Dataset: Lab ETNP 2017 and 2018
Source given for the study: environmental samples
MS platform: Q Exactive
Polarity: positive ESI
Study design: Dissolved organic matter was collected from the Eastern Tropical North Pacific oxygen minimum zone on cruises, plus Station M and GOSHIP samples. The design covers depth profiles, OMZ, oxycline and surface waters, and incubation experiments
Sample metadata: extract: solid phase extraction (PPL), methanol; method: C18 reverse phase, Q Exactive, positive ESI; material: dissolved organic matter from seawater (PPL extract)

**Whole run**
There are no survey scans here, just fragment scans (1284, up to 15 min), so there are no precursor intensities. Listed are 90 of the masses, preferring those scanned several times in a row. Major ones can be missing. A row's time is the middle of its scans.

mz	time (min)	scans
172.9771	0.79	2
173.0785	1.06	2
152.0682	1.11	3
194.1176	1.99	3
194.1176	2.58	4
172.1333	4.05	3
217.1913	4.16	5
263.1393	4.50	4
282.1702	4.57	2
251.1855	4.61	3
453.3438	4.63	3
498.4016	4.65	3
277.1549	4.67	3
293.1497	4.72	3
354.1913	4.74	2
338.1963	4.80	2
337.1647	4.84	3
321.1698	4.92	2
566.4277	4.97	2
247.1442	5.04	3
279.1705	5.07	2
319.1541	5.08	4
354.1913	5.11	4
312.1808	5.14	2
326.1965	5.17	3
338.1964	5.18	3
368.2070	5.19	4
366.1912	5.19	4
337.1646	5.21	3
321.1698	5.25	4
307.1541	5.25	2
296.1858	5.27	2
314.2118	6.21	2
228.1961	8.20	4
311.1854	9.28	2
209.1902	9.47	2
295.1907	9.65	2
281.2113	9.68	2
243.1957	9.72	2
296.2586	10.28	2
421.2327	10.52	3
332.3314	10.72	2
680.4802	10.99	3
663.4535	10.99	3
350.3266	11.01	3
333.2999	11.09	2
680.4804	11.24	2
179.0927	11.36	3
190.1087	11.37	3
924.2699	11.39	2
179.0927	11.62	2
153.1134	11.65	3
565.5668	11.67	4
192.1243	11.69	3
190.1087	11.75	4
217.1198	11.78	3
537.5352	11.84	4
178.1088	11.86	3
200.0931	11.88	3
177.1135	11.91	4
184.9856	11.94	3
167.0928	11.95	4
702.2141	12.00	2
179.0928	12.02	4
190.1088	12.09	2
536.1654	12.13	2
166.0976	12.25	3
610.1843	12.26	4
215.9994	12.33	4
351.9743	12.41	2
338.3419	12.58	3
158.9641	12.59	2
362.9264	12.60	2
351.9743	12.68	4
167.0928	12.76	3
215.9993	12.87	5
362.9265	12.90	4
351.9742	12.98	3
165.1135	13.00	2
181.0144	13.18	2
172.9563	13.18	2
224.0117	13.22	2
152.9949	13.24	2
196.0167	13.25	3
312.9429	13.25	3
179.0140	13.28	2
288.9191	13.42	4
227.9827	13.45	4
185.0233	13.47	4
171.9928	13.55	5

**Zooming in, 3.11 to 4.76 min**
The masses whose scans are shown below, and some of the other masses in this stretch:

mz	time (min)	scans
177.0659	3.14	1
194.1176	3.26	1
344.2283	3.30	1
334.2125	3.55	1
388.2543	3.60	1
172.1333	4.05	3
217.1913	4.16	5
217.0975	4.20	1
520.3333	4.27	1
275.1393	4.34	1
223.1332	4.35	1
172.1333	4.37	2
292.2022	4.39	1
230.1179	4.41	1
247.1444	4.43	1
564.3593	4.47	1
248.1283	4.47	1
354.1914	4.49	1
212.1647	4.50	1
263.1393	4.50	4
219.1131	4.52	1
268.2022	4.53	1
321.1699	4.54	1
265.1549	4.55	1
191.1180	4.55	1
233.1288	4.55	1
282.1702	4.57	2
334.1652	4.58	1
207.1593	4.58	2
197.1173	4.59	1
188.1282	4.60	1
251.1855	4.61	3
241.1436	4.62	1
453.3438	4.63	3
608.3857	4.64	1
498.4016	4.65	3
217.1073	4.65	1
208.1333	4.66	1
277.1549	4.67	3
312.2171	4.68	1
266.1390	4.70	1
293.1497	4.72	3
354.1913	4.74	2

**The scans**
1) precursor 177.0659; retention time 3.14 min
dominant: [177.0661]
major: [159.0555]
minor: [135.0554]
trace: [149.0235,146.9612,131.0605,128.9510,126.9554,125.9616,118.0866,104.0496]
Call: C9H9N2O2+; most likely C9H8N2O2 as [M+H]+. No structure assigned.
Annotated peaks:
177.0661 C9H9N2O2+ (precursor)
159.0555 C9H7N2O+ loss of H2O
135.0554 C7H7N2O+ loss of C2H2O
131.0605 C8H7N2+ loss of CH2O2
104.0496 C7H6N+ loss of C2H3NO2

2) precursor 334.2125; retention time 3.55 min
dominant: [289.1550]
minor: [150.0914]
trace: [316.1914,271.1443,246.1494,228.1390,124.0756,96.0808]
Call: Best ion formula, uncertain: C18H28N3O3+.
Annotated peaks:
289.1550 C16H21N2O3+ loss of C2H7N
150.0914 C9H12NO+

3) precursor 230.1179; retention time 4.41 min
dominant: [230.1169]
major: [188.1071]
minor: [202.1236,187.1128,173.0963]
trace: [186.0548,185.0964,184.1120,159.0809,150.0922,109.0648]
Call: C14H16NO2+; most likely C14H15NO2 as [M+H]+. No structure assigned.
Annotated peaks:
230.1169 C14H16NO2+ (precursor)
202.1236 C13H16NO+ loss of CO
188.1071 C12H14NO+ loss of C2H2O
187.1128 C13H15O+ loss of HNCO
186.0548 C11H8NO2+ loss of C3H8
185.0964 C13H13O+ loss of CH3NO
184.1120 C13H14N+ loss of CH2O2
173.0963 C12H13O+ loss of C2H3NO
159.0809 C11H11O+ loss of C3H5NO
150.0922 C9H12NO+ loss of C5H4O
109.0648 C7H9O+

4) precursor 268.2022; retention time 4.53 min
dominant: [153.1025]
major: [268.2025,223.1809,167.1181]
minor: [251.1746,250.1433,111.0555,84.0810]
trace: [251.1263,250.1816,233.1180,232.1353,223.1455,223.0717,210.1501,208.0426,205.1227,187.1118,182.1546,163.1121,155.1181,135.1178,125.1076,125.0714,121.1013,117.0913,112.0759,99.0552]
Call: Best ion formula, uncertain: C14H26N3O2+.
Annotated peaks:
268.2025 C14H26N3O2+ (precursor)
223.1809 C13H23N2O+ loss of CH3NO
210.1501 C12H20NO2+ loss of C2H6N2
167.1181 C9H15N2O+
163.1121 C11H15O+
155.1181 C8H15N2O+
153.1025 C8H13N2O+
125.1076 C7H13N2+
125.0714 C6H9N2O+
112.0759 C6H10NO+
111.0555 C5H7N2O+
99.0552 C4H7N2O+
84.0810 C5H10N+

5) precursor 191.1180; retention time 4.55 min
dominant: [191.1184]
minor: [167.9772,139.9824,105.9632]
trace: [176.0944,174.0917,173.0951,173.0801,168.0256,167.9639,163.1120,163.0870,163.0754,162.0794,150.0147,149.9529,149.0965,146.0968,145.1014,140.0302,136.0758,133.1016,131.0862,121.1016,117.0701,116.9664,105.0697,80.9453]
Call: Best ion formula, uncertain: C11H15N2O+.

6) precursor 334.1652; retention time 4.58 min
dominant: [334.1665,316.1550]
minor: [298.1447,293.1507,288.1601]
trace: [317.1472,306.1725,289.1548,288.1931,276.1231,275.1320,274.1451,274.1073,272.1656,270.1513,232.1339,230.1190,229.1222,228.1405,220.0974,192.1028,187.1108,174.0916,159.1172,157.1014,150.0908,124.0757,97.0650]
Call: C18H24NO5+; most likely C18H23NO5 as [M+H]+. No structure assigned.
Annotated peaks:
334.1665 C18H24NO5+ (precursor)
316.1550 C18H22NO4+ loss of H2O
298.1447 C18H20NO3+ loss of 2 H2O
288.1601 C17H22NO3+ loss of CH2O2
274.1451 C16H20NO3+ loss of C2H4O2
272.1656 C17H22NO2+ loss of CH2O3
220.0974 C12H14NO3+
97.0650 C6H9O+

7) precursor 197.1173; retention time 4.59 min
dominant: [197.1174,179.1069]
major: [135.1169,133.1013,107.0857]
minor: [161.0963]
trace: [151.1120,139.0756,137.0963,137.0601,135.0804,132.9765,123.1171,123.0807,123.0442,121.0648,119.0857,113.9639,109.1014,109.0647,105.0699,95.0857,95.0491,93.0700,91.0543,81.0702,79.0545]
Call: Neutral formula C11H16O3 ([M+H]+); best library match Loliolide, SMILES CC1(C)CC(O)CC2(C)OC(=O)C=C12.
Annotated peaks:
197.1174 C11H17O3+ (precursor)
179.1069 C11H15O2+ loss of H2O
161.0963 C11H13O+ loss of 2 H2O
151.1120 C10H15O+ loss of CH2O2
137.0963 C9H13O+ loss of C2H4O2
137.0601 C8H9O2+ loss of C3H8O
135.1169 C10H15+ loss of CH2O3
135.0804 C9H11O+ loss of C2H6O2
133.1013 C10H13+ loss of CH2O2 + H2O
123.1171 C9H15+ loss of C2H2O3
123.0807 C8H11O+ loss of C3H6O2
123.0442 C7H7O2+ loss of C4H10O
121.0648 C8H9O+ loss of C3H8O2
119.0857 C9H11+ loss of C2H6O3
109.1014 C8H13+ loss of C3H4O3
109.0647 C7H9O+ loss of C4H8O2
107.0857 C8H11+ loss of C3H6O3
105.0699 C8H9+ loss of C3H8O3
95.0857 C7H11+
95.0491 C6H7O+
93.0700 C7H9+
91.0543 C7H7+
81.0702 C6H9+
79.0545 C6H7+

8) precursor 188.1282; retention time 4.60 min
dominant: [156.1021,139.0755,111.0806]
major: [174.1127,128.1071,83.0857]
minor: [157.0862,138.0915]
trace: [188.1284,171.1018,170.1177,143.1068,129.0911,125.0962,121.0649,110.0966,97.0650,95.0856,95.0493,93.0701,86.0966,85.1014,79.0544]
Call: C9H18NO3+; most likely C9H17NO3 as [M+H]+. No structure assigned.
Annotated peaks:
188.1284 C9H18NO3+ (precursor)
174.1127 C8H16NO3+ loss of CH2
157.0862 C8H13O3+ loss of CH5N
156.1021 C8H14NO2+ loss of CH4O
143.1068 C8H15O2+ loss of CH3NO
139.0755 C8H11O2+
138.0915 C8H12NO+
129.0911 C7H13O2+ loss of C2H5NO
128.1071 C7H14NO+ loss of C2H4O2
121.0649 C8H9O+
111.0806 C7H11O+ loss of C2H7NO2
110.0966 C7H12N+ loss of C2H6O3
95.0856 C7H11+ loss of C2H7NO3
93.0701 C7H9+
83.0857 C6H11+
Candidates for C9H17NO3 [M+H]+, with the chance of each:
methyl 8-amino-8-oxooctanoate, COC(=O)CCCCCCC(N)=O, p=0.33
9-amino-9-oxononanoic acid, NC(=O)CCCCCCCC(=O)O, p=0.04
none of these, p=0.63

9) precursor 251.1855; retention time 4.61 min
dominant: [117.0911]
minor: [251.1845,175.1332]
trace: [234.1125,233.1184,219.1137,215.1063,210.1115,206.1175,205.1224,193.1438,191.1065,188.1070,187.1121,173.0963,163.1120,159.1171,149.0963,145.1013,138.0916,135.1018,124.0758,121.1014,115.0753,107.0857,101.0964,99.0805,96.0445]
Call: C12H27O5+; most likely C12H26O5 as [M+H]+. No structure assigned.
Annotated peaks:
251.1845 C12H27O5+ (precursor)
175.1332 C9H19O3+ loss of C3H8O2
135.1018 C6H15O3+
117.0911 C6H13O2+
99.0805 C6H11O+
Candidates for C12H26O5 [M+H]+, with the chance of each:
CC(O)COCC(C)OC(C)COCC(C)O, p=0.29
Tetrapropylene glycol, CC(O)COC(C)COC(C)COC(C)CO, p=0.18
CC(O)COC(C)COCC(C)OCC(C)O, p=0.17
1-[2-[2-(2-hydroxypropoxy)propoxy]propoxy]propan-2-ol, CC(O)COCC(C)OCC(C)OCC(C)O, p=0.09
3-[3-[3-(3-hydroxypropoxy)propoxy]propoxy]propan-1-ol, OCCCOCCCOCCCOCCCO, p=0.09
none of these, p=0.18

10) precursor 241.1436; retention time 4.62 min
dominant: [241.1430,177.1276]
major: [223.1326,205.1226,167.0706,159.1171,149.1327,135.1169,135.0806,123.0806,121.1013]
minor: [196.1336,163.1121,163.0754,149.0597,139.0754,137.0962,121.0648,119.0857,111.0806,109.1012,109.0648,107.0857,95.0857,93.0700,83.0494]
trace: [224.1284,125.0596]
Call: C13H21O4+; most likely C13H20O4 as [M+H]+. No structure assigned.
Annotated peaks:
241.1430 C13H21O4+ (precursor)
223.1326 C13H19O3+ loss of H2O
205.1226 C13H17O2+ loss of 2 H2O
177.1276 C12H17O+ loss of CH2O2 + H2O
167.0706 C9H11O3+ loss of C4H10O
163.1121 C11H15O+ loss of C2H6O3
163.0754 C10H11O2+
159.1171 C12H15+
149.1327 C11H17+ loss of C2H4O4
139.0754 C8H11O2+
137.0962 C9H13O+
135.1169 C10H15+
135.0806 C9H11O+
125.0596 C7H9O2+
123.0806 C8H11O+
121.1013 C9H13+
121.0648 C8H9O+
119.0857 C9H11+
111.0806 C7H11O+
109.1012 C8H13+
109.0648 C7H9O+
107.0857 C8H11+
95.0857 C7H11+
93.0700 C7H9+
83.0494 C5H7O+

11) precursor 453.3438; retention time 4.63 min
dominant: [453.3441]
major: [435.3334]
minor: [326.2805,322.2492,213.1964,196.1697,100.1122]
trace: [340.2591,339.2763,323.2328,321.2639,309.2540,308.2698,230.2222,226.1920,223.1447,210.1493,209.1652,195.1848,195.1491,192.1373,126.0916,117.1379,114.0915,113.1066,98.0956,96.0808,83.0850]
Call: The ion is C24H45N4O4+.
Annotated peaks:
453.3441 C24H45N4O4+ (precursor)
435.3334 C24H43N4O3+ loss of H2O
340.2591 C18H34N3O3+
339.2763 C18H35N4O2+
326.2805 C18H36N3O2+
322.2492 C18H32N3O2+
309.2540 C18H33N2O2+
308.2698 C18H34N3O+
226.1920 C12H24N3O+
223.1447 C12H19N2O2+
213.1964 C12H25N2O+
210.1493 C12H20NO2+
209.1652 C12H21N2O+
196.1697 C12H22NO+
126.0916 C7H12NO+
114.0915 C6H12NO+
100.1122 C6H14N+
96.0808 C6H10N+

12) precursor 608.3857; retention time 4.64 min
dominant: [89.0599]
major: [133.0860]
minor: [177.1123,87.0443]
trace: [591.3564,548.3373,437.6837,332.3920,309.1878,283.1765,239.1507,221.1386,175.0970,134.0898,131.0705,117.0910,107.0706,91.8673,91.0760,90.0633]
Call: Tentative: HO-PEG13-OH (C26H54O14, [M+NH4]+), OCCOCCOCCOCCOCCOCCOCCOCCOCCOCCOCCOCCOCCO, or a close isomer.
Annotated peaks:
221.1386 C10H21O5+
177.1123 C8H17O4+
133.0860 C6H13O3+
117.0910 C6H13O2+
89.0599 C4H9O2+
87.0443 C4H7O2+

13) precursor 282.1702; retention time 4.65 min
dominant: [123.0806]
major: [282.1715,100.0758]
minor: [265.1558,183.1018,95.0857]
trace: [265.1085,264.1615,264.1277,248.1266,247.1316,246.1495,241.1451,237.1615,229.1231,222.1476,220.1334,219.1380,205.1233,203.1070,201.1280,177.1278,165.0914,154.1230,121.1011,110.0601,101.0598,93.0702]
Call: The ion is C15H24NO4+.
Annotated peaks:
282.1715 C15H24NO4+ (precursor)
183.1018 C10H15O3+ loss of C5H9NO
123.0806 C8H11O+
100.0758 C5H10NO+
95.0857 C7H11+

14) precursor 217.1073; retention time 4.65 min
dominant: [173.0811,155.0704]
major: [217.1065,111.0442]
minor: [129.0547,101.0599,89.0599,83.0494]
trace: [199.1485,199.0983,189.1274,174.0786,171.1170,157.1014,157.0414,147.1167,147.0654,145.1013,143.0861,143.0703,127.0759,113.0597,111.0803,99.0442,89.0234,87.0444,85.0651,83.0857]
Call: The ion is C10H17O5+.
Annotated peaks:
217.1065 C10H17O5+ (precursor)
173.0811 C8H13O4+ loss of C2H4O
155.0704 C8H11O3+ loss of C2H6O2
129.0547 C6H9O3+ loss of C4H8O2
111.0442 C6H7O2+
101.0599 C5H9O2+
89.0599 C4H9O2+
83.0494 C5H7O+

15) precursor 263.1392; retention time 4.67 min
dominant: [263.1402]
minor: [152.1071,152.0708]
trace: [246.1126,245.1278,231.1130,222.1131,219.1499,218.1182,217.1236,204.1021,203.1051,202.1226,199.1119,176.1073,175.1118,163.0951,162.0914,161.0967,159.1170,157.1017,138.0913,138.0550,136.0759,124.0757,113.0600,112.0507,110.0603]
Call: The ion is C14H19N2O3+.
Annotated peaks:
263.1402 C14H19N2O3+ (precursor)
246.1126 C14H16NO3+ loss of NH3
245.1278 C14H17N2O2+ loss of H2O
231.1130 C13H15N2O2+ loss of CH4O
222.1131 C12H16NO3+ loss of C2H3N
219.1499 C13H19N2O+ loss of CO2
218.1182 C13H16NO2+ loss of CH3NO
204.1021 C12H14NO2+ loss of C2H5NO
202.1226 C13H16NO+ loss of CH3NO2
176.1073 C11H14NO+ loss of C3H5NO2
175.1118 C12H15O+ loss of C2H4N2O2
162.0914 C10H12NO+
161.0967 C11H13O+
159.1170 C12H15+
157.1017 C12H13+
152.1071 C9H14NO+
152.0708 C8H10NO2+
138.0913 C8H12NO+
138.0550 C7H8NO2+
136.0759 C8H10NO+
124.0757 C7H10NO+
113.0600 C6H9O2+
110.0603 C6H8NO+

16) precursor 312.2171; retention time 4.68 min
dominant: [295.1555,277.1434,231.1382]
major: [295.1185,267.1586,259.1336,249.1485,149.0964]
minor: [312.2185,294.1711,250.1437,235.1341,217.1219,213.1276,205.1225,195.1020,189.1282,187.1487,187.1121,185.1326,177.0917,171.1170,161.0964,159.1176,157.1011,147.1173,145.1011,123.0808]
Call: The ion is C17H30NO4+. A better scan would help confirm this.
Annotated peaks:
312.2185 C17H30NO4+ (precursor)
267.1586 C15H23O4+ loss of C2H7N
250.1437 C14H20NO3+
249.1485 C15H21O3+
235.1341 C14H19O3+
231.1382 C15H19O2+
217.1219 C14H17O2+
213.1276 C15H17O+
195.1020 C11H15O3+
187.1487 C14H19+
185.1326 C14H17+
171.1170 C13H15+
161.0964 C11H13O+
159.1176 C12H15+
157.1011 C12H13+
149.0964 C10H13O+
147.1173 C11H15+
145.1011 C11H13+
123.0808 C8H11O+

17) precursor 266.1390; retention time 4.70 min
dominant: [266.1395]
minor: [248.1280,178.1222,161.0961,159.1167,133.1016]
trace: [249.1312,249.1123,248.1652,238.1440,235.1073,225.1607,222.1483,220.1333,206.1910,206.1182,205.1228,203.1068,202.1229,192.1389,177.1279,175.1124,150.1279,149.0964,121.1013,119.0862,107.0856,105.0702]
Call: The ion is C14H20NO4+.
Annotated peaks:
266.1395 C14H20NO4+ (precursor)
249.1123 C14H17O4+ loss of NH3
248.1280 C14H18NO3+ loss of H2O
238.1440 C13H20NO3+ loss of CO
222.1483 C13H20NO2+ loss of CO2
220.1333 C13H18NO2+ loss of CH2O2
206.1182 C12H16NO2+ loss of C2H4O2
205.1228 C13H17O2+ loss of CH3NO2
203.1068 C13H15O2+ loss of CH5NO2
202.1229 C13H16NO+ loss of CH2O2 + H2O
192.1389 C12H18NO+ loss of C2H2O3
178.1222 C11H16NO+ loss of C3H4O3
177.1279 C12H17O+ loss of C2H3NO3
175.1124 C12H15O+ loss of C2H5NO3
161.0961 C11H13O+
159.1167 C12H15+
150.1279 C10H16N+
149.0964 C10H13O+
133.1016 C10H13+
121.1013 C9H13+
119.0862 C9H11+
107.0856 C8H11+
105.0702 C8H9+

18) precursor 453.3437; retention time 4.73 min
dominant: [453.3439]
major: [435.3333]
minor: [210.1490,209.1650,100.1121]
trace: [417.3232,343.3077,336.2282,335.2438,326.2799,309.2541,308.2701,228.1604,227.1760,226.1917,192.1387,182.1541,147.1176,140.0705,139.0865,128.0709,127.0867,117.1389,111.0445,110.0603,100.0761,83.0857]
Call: The ion is C24H45N4O4+. Class: Lactams.
Annotated peaks:
453.3439 C24H45N4O4+ (precursor)
435.3333 C24H43N4O3+ loss of H2O
336.2282 C18H30N3O3+
335.2438 C18H31N4O2+
326.2799 C18H36N3O2+
228.1604 C12H22NO3+
226.1917 C12H24N3O+
210.1490 C12H20NO2+
209.1650 C12H21N2O+
182.1541 C11H20NO+
139.0865 C7H11N2O+
128.0709 C6H10NO2+
127.0867 C6H11N2O+
111.0445 C6H7O2+
100.1121 C6H14N+
83.0857 C6H11+

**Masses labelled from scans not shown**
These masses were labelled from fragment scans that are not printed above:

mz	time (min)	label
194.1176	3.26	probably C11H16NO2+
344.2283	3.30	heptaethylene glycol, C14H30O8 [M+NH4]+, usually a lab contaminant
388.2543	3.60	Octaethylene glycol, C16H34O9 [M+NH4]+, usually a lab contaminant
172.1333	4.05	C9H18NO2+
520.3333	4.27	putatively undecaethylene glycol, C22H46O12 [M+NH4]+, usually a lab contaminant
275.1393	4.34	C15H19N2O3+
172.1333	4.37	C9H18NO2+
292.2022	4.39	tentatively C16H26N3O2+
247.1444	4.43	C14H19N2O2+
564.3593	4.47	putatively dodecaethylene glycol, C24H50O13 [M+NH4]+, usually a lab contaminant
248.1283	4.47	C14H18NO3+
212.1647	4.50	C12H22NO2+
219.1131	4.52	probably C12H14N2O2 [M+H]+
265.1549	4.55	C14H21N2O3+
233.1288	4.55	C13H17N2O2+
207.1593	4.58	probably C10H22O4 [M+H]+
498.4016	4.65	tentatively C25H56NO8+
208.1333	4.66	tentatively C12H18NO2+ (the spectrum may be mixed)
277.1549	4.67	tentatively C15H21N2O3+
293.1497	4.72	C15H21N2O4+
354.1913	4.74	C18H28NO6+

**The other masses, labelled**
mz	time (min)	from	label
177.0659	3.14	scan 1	probably C9H8N2O2 [M+H]+
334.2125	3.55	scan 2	tentatively C18H28N3O3+
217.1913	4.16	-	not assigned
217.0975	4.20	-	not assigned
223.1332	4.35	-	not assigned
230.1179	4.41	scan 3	probably C14H15NO2 [M+H]+
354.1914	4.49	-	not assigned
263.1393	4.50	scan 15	C14H19N2O3+
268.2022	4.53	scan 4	tentatively C14H26N3O2+
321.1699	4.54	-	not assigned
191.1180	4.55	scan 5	tentatively C11H15N2O+
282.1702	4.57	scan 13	C15H24NO4+
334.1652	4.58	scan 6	probably C18H23NO5 [M+H]+
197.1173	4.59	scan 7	putatively Loliolide, C11H16O3 [M+H]+
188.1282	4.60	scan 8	probably C9H17NO3 [M+H]+
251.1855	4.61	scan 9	probably C12H26O5 [M+H]+
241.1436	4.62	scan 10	probably C13H20O4 [M+H]+
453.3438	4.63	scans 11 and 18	C24H45N4O4+
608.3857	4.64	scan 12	tentatively HO-PEG13-OH or an isomer, C26H54O14 [M+NH4]+, usually a lab contaminant
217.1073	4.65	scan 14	C10H17O5+
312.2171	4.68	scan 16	probably C17H30NO4+
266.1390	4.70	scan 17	C14H20NO4+